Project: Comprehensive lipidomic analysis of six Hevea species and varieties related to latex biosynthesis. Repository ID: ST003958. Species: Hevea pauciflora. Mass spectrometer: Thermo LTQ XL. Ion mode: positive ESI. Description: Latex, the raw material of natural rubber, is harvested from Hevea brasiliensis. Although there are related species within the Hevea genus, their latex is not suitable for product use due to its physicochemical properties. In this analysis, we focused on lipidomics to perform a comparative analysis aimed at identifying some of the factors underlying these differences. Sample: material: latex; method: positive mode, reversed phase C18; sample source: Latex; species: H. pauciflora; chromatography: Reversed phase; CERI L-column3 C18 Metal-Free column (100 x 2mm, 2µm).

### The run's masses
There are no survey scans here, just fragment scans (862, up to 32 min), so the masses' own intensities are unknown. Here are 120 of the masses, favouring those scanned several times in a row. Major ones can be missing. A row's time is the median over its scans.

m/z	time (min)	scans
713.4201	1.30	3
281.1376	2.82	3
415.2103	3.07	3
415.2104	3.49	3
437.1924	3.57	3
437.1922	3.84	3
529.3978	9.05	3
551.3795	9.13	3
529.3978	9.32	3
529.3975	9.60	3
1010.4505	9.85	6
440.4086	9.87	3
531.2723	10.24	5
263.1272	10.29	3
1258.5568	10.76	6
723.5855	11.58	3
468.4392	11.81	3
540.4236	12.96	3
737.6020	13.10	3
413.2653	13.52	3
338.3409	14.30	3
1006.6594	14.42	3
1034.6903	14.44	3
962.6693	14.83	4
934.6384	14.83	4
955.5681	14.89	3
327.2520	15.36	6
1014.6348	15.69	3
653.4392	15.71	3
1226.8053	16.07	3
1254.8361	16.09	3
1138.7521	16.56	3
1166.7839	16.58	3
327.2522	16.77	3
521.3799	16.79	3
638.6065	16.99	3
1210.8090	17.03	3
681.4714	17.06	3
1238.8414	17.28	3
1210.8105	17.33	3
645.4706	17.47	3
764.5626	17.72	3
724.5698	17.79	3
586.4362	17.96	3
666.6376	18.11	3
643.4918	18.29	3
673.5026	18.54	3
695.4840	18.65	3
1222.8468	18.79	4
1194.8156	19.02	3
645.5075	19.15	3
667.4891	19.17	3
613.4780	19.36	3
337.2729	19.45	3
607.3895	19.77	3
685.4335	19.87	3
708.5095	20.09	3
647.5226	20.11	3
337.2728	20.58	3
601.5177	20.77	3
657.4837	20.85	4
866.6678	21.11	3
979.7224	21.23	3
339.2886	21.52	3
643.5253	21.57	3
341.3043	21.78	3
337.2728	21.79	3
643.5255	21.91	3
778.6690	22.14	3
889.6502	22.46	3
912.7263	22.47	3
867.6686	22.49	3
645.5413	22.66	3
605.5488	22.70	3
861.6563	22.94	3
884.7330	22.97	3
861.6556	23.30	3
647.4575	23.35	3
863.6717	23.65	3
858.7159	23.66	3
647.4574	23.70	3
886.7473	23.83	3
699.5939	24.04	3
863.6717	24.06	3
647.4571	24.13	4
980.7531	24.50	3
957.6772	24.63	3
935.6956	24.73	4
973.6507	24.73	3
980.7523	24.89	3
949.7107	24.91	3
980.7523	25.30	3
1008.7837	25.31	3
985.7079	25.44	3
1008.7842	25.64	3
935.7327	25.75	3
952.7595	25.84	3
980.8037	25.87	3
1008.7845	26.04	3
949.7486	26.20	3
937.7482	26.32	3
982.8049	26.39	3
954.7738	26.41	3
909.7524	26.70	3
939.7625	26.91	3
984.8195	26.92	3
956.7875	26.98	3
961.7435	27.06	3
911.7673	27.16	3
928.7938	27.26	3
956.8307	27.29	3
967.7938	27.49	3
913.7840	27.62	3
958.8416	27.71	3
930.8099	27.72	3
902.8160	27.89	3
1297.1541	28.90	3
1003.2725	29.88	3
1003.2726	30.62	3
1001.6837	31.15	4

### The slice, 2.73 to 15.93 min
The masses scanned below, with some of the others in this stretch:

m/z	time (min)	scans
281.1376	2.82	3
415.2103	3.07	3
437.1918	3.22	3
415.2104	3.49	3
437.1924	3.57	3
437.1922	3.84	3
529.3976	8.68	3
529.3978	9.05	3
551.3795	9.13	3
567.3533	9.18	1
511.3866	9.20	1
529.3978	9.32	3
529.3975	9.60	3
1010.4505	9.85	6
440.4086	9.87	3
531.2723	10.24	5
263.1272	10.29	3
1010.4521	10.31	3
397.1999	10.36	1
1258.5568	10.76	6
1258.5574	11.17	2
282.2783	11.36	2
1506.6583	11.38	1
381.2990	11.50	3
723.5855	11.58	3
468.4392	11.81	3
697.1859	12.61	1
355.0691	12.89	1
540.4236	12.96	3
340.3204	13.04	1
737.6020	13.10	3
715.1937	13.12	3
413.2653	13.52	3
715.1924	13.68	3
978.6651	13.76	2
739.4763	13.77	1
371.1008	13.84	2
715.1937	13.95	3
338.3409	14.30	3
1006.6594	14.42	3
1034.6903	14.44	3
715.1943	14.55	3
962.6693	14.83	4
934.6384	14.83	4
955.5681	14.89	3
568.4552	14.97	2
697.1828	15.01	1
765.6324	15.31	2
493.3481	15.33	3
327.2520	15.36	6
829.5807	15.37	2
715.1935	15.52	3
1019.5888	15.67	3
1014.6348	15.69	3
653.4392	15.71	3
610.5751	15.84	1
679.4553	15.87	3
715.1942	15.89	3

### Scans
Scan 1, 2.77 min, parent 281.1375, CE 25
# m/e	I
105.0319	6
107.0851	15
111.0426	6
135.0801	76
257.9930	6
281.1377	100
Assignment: Composition C15H21O5+; not identified further. Confidence 0.98.
Peaks: 107.0851 C8H11+; 111.0426 C6H7O2+; 135.0801 C9H11O+; 281.1377 C15H21O5+ precursor

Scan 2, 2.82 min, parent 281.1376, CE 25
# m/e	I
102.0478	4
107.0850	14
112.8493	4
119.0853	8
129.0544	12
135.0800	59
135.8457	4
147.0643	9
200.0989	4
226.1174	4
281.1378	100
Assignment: Composition C15H21O5+; not identified further. Confidence 0.99.
Possible structures for C15H22O6 [M+H-H2O]+ (probability): Cc1ccc(C2OC(CO)C(O)C(C(O)CO)O2)cc1C (0.10); Cc1ccc(C2OCC(O)C(C(O)C(O)CO)O2)cc1C (0.05); something else (0.85)
Peaks: 107.0850 C8H11+; 119.0853 C9H11+; 129.0544 C6H9O3+; 135.0800 C9H11O+; 147.0643 C6H11O4+; 281.1378 C15H21O5+ precursor

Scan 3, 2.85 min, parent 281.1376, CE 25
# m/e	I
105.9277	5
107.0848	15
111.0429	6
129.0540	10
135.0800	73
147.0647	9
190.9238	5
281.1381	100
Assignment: Composition C15H21O5+; not identified further. Confidence 0.99.
Possible structures for C15H22O6 [M+H-H2O]+ (probability): Cc1ccc(C2OC(CO)C(O)C(C(O)CO)O2)cc1C (0.10); Cc1ccc(C2OCC(O)C(C(O)C(O)CO)O2)cc1C (0.05); something else (0.85)
Peaks: 107.0848 C8H11+; 111.0429 C6H7O2+; 129.0540 C6H9O3+; 135.0800 C9H11O+; 147.0647 C6H11O4+; 281.1381 C15H21O5+ precursor

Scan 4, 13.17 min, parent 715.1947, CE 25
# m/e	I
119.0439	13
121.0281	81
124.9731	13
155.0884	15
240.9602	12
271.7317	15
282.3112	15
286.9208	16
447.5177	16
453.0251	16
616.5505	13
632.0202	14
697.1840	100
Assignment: Level 4: C31H36F2N2O13S | [M+H]+.
Peaks: 119.0439 C3H7N2O3+; 155.0884 C9H15S+; 240.9602 C6H3F2O6S+; 697.1840 C31H35F2N2O12S+ (loss of H2O)

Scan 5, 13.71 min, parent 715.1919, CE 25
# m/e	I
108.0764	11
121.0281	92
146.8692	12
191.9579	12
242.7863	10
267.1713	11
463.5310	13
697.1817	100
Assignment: Level 4: C29H33ClF2N6O11 | [M+H]+.
Peaks: 697.1817 C29H32ClF2N6O10+ (loss of H2O)

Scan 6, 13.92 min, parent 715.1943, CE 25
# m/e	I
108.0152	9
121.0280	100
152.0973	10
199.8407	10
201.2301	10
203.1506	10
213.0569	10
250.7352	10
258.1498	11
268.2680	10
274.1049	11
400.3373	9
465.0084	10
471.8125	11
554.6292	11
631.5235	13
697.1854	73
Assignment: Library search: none. Candidate ion formulas, none certain: C31H37F2N2O13S+ 1.00. If right, neutral C31H36F2N2O13S, [M+H]+. Under C31H37F2N2O13S+: fragments: 697.1854 C31H35F2N2O12S+, 465.0084 C19H10FO13+, 258.1498 C10H22F2NO4+, 213.0569 C10H13O3S+.

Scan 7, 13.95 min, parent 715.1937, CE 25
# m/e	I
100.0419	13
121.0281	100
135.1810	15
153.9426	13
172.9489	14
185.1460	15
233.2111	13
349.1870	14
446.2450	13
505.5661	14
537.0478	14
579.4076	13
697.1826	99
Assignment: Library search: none. Candidate ion formulas, none certain: C28H40KN2O17+ 0.56. If right, neutral C28H40N2O17, [M+K]+. Under C28H40KN2O17+: assigned ions: 697.1826 C28H38KN2O16+, 537.0478 C17H22KO17+, 349.1870 C17H30KN2O3+, 121.0281 C7H5O2+.

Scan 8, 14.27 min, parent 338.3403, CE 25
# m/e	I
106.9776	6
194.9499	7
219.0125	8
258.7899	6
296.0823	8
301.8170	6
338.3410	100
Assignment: Ion formula probably C22H44NO+. A better scan would help confirm this.

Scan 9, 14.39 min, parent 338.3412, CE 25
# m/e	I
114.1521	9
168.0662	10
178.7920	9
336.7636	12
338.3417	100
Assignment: Composition C22H44NO+; not identified further. A better scan would help confirm this.

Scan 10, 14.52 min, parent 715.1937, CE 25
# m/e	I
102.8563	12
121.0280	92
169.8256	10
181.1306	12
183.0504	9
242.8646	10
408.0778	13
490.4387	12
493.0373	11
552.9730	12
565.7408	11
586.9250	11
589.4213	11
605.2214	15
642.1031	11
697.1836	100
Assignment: C26H31F3N10O9P+ fits the precursor's mass; [M+H]+ of C26H30F3N10O9P. Structure not assigned.
Peaks: 183.0504 C6H7N4O3+; 642.1031 C22H20F3N9O9P+ (loss of C4H11N); 697.1836 C26H29F3N10O8P+ (loss of H2O)

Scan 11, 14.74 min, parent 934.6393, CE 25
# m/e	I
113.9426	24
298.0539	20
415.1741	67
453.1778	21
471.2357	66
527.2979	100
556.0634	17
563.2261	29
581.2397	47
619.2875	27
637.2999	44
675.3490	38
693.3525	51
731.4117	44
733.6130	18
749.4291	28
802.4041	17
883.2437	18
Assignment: Ion formula probably C56H88NO10+. A better scan would help confirm this.

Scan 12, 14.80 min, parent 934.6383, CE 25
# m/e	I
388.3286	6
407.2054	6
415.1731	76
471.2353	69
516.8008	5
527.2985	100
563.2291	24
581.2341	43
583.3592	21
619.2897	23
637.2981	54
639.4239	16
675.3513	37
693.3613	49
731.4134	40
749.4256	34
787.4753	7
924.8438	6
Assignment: [M+NH4]+ of C56H84O10; best candidate, uncertain: CC(C)(C)c1cc(CCC(=O)OCC(CO)(COC(=O)CCc2cc(C(C)(C)C)c(O)c(C(C)(C)C)c2)COC(=O)CCc2cc(C(C)(C)C)c(O)c(C(C)(C)C)c2)cc(C(C)(C)C)c1O. Confidence 0.67.
Possible structures for C56H84O10 [M+NH4]+ (probability): CC(C)(C)c1cc(CCC(=O)OCC(CO)(COC(=O)CCc2cc(C(C)(C)C)c(O)c(C(C)(C)C)c2)COC(=O)CCc2cc(C(C)(C)C)c(O)c(C(C)(C)C)c2)cc(C(C)(C)C)c1O (0.67); something else (0.33)
Peaks: 407.2054 C22H31O7+; 415.1731 C23H27O7+; 471.2353 C27H35O7+; 527.2985 C31H43O7+; 581.2341 C32H37O10+; 583.3592 C35H51O7+; 637.2981 C36H45O10+; 639.4239 C39H59O7+; 693.3613 C40H53O10+

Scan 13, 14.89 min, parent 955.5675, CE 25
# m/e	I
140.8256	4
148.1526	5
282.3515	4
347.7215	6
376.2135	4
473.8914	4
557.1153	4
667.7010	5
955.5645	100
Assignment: Appears at about the same time as scan 12, and together they fit one molecule, C56H84O10, as [M+NH4]+ there and [M+K]+ here. So this ion is probably C56H84KO10+.

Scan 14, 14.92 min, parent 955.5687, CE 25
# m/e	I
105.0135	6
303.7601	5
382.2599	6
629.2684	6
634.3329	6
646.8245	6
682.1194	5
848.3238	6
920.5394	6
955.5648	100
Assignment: Elutes with scan 12, and together they fit one molecule, C56H84O10, as [M+NH4]+ there and [M+K]+ here. So this ion is probably C56H84KO10+.

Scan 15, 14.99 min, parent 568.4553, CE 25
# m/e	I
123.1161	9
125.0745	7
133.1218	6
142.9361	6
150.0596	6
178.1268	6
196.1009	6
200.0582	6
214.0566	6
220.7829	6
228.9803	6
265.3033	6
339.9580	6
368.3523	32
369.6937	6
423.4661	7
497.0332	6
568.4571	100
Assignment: Ion formula probably C33H62NO6+. A better scan would help confirm this.

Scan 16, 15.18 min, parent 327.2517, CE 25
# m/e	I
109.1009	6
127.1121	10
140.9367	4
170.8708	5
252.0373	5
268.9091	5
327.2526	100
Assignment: Ion formula probably C19H35O4+. A better scan would help confirm this.

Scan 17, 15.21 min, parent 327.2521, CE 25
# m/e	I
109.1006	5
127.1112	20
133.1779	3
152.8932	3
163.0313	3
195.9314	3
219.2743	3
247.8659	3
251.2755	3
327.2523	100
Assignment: Ion formula probably C19H35O4+. Confidence 0.88.
Peaks: 109.1006 C8H13+; 127.1112 C8H15O+; 327.2523 C19H35O4+ precursor

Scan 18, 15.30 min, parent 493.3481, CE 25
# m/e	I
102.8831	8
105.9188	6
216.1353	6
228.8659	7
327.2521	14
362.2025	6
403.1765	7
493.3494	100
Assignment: Ion formula probably C27H50NaO6+. A better scan would help confirm this.

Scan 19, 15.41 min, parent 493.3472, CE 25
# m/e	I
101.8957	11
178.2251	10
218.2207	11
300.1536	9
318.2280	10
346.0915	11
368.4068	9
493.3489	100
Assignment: Ion formula probably C27H50NaO6+. A better scan would help confirm this.

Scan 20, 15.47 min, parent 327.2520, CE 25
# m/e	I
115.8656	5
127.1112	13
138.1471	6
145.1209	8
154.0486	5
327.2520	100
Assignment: Ion formula probably C19H35O4+. Confidence 0.89.
Peaks: 127.1112 C8H15O+; 145.1209 C8H17O2+; 327.2520 C19H35O4+ precursor

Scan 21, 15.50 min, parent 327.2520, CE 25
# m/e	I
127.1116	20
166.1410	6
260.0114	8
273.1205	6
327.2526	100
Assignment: Ion formula probably C19H35O4+.

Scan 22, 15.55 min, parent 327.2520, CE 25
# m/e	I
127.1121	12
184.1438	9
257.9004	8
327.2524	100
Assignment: Ion formula probably C19H35O4+. A better scan would help confirm this.

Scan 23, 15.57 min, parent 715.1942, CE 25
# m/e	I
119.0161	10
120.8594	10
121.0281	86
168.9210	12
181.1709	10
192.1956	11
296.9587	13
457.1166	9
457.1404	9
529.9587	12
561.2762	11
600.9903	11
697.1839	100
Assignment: Formula C32H34BrF3N8O3 ([M+H]+), rings plus double bonds: 18. No structure assigned.
Peaks: 457.1166 C22H28BrF2O3+; 561.2762 C31H35F2N6O2+; 697.1839 C32H33BrF3N8O2+ (loss of H2O)

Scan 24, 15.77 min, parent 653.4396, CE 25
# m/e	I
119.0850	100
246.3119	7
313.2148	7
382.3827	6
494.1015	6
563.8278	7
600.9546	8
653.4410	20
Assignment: Ion formula probably C40H61O7+. Confidence 0.52.
Peaks: 119.0850 C9H11+; 313.2148 C21H29O2+; 653.4410 C40H61O7+ precursor

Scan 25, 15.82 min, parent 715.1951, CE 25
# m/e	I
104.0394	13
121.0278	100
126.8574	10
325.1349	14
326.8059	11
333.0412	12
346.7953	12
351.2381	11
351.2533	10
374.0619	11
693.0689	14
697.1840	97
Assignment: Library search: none. Candidate ion formulas, none certain: C31H37F2N2O13S+ 0.82; C33H35N2O16+ 0.15. If right, neutral C31H36F2N2O13S, [M+H]+. Under C31H37F2N2O13S+: assigned product ions: 697.1840 C31H35F2N2O12S+, 121.0278 C7H5O2+.

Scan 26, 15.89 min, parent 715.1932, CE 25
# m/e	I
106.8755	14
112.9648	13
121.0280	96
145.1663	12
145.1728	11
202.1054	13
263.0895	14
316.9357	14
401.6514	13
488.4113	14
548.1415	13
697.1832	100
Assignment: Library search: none. No confident formula.

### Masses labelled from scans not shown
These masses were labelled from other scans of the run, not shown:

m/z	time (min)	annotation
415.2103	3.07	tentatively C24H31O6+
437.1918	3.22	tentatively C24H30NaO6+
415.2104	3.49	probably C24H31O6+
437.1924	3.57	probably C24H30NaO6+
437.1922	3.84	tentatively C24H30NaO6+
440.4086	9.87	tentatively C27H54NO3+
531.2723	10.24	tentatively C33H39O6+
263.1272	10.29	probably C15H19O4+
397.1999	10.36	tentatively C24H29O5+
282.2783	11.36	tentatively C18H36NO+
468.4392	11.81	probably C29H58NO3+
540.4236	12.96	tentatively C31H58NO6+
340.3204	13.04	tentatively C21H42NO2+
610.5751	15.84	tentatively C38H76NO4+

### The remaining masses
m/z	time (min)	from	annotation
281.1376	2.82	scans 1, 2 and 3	C15H21O5+
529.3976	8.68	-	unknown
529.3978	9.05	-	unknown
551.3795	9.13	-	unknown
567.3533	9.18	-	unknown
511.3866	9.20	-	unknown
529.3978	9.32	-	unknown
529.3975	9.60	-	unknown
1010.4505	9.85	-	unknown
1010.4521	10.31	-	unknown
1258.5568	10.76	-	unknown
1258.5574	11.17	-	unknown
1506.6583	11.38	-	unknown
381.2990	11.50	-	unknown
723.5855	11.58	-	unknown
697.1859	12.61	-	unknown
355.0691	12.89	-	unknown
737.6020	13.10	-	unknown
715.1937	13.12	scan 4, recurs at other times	probably C31H36F2N2O13S [M+H]+ (perhaps background, or a peak's tail)
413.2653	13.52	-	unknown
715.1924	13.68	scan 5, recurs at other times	probably C29H33ClF2N6O11 [M+H]+ (perhaps background, or a peak's tail)
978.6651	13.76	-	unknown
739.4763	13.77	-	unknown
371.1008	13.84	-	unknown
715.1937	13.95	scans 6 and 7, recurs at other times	unknown (perhaps background, or a peak's tail)
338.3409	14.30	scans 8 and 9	tentatively C22H44NO+
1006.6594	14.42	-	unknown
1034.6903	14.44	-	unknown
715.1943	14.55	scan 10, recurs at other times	probably C26H30F3N10O9P [M+H]+ (perhaps background, or a peak's tail)
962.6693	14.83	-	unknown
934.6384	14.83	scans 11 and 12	tentatively CC(C)(C)c1cc(CCC(=O)OCC(CO)(COC(=O)CCc2cc(C(C)(C)C)c(O)c(C(C)(C)C)c2)COC(=O)CCc2cc(C(C)(C)C)c(O)c(C(C)(C)C)c2)cc(C(C)(C)C)c1O, C56H84O10 [M+NH4]+, usually a lab contaminant
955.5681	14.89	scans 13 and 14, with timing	probably [M+K]+ of the molecule that gives 934.6384 (C56H84O10), usually a lab contaminant
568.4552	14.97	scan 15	tentatively C33H62NO6+
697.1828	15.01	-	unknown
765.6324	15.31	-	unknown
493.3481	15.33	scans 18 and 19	tentatively C27H50NaO6+
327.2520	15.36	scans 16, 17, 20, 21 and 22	tentatively C19H35O4+
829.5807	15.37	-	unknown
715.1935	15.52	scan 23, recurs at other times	probably C32H34BrF3N8O3 [M+H]+ (perhaps background, or a peak's tail)
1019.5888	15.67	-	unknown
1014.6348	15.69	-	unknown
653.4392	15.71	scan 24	tentatively C40H61O7+
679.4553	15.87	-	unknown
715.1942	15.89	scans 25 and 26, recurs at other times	unknown (perhaps background, or a peak's tail)

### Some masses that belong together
- At 14.83 min, 2 masses probably come from one molecule, tentatively CC(C)(C)c1cc(CCC(=O)OCC(CO)(COC(=O)CCc2cc(C(C)(C)C)c(O)c(C(C)(C)C)c2)COC(=O)CCc2cc(C(C)(C)C)c(O)c(C(C)(C)C)c2)cc(C(C)(C)C)c1O (C56H84O10), usually a lab contaminant: 934.6384 [M+NH4]+ and 955.5681 [M+K]+.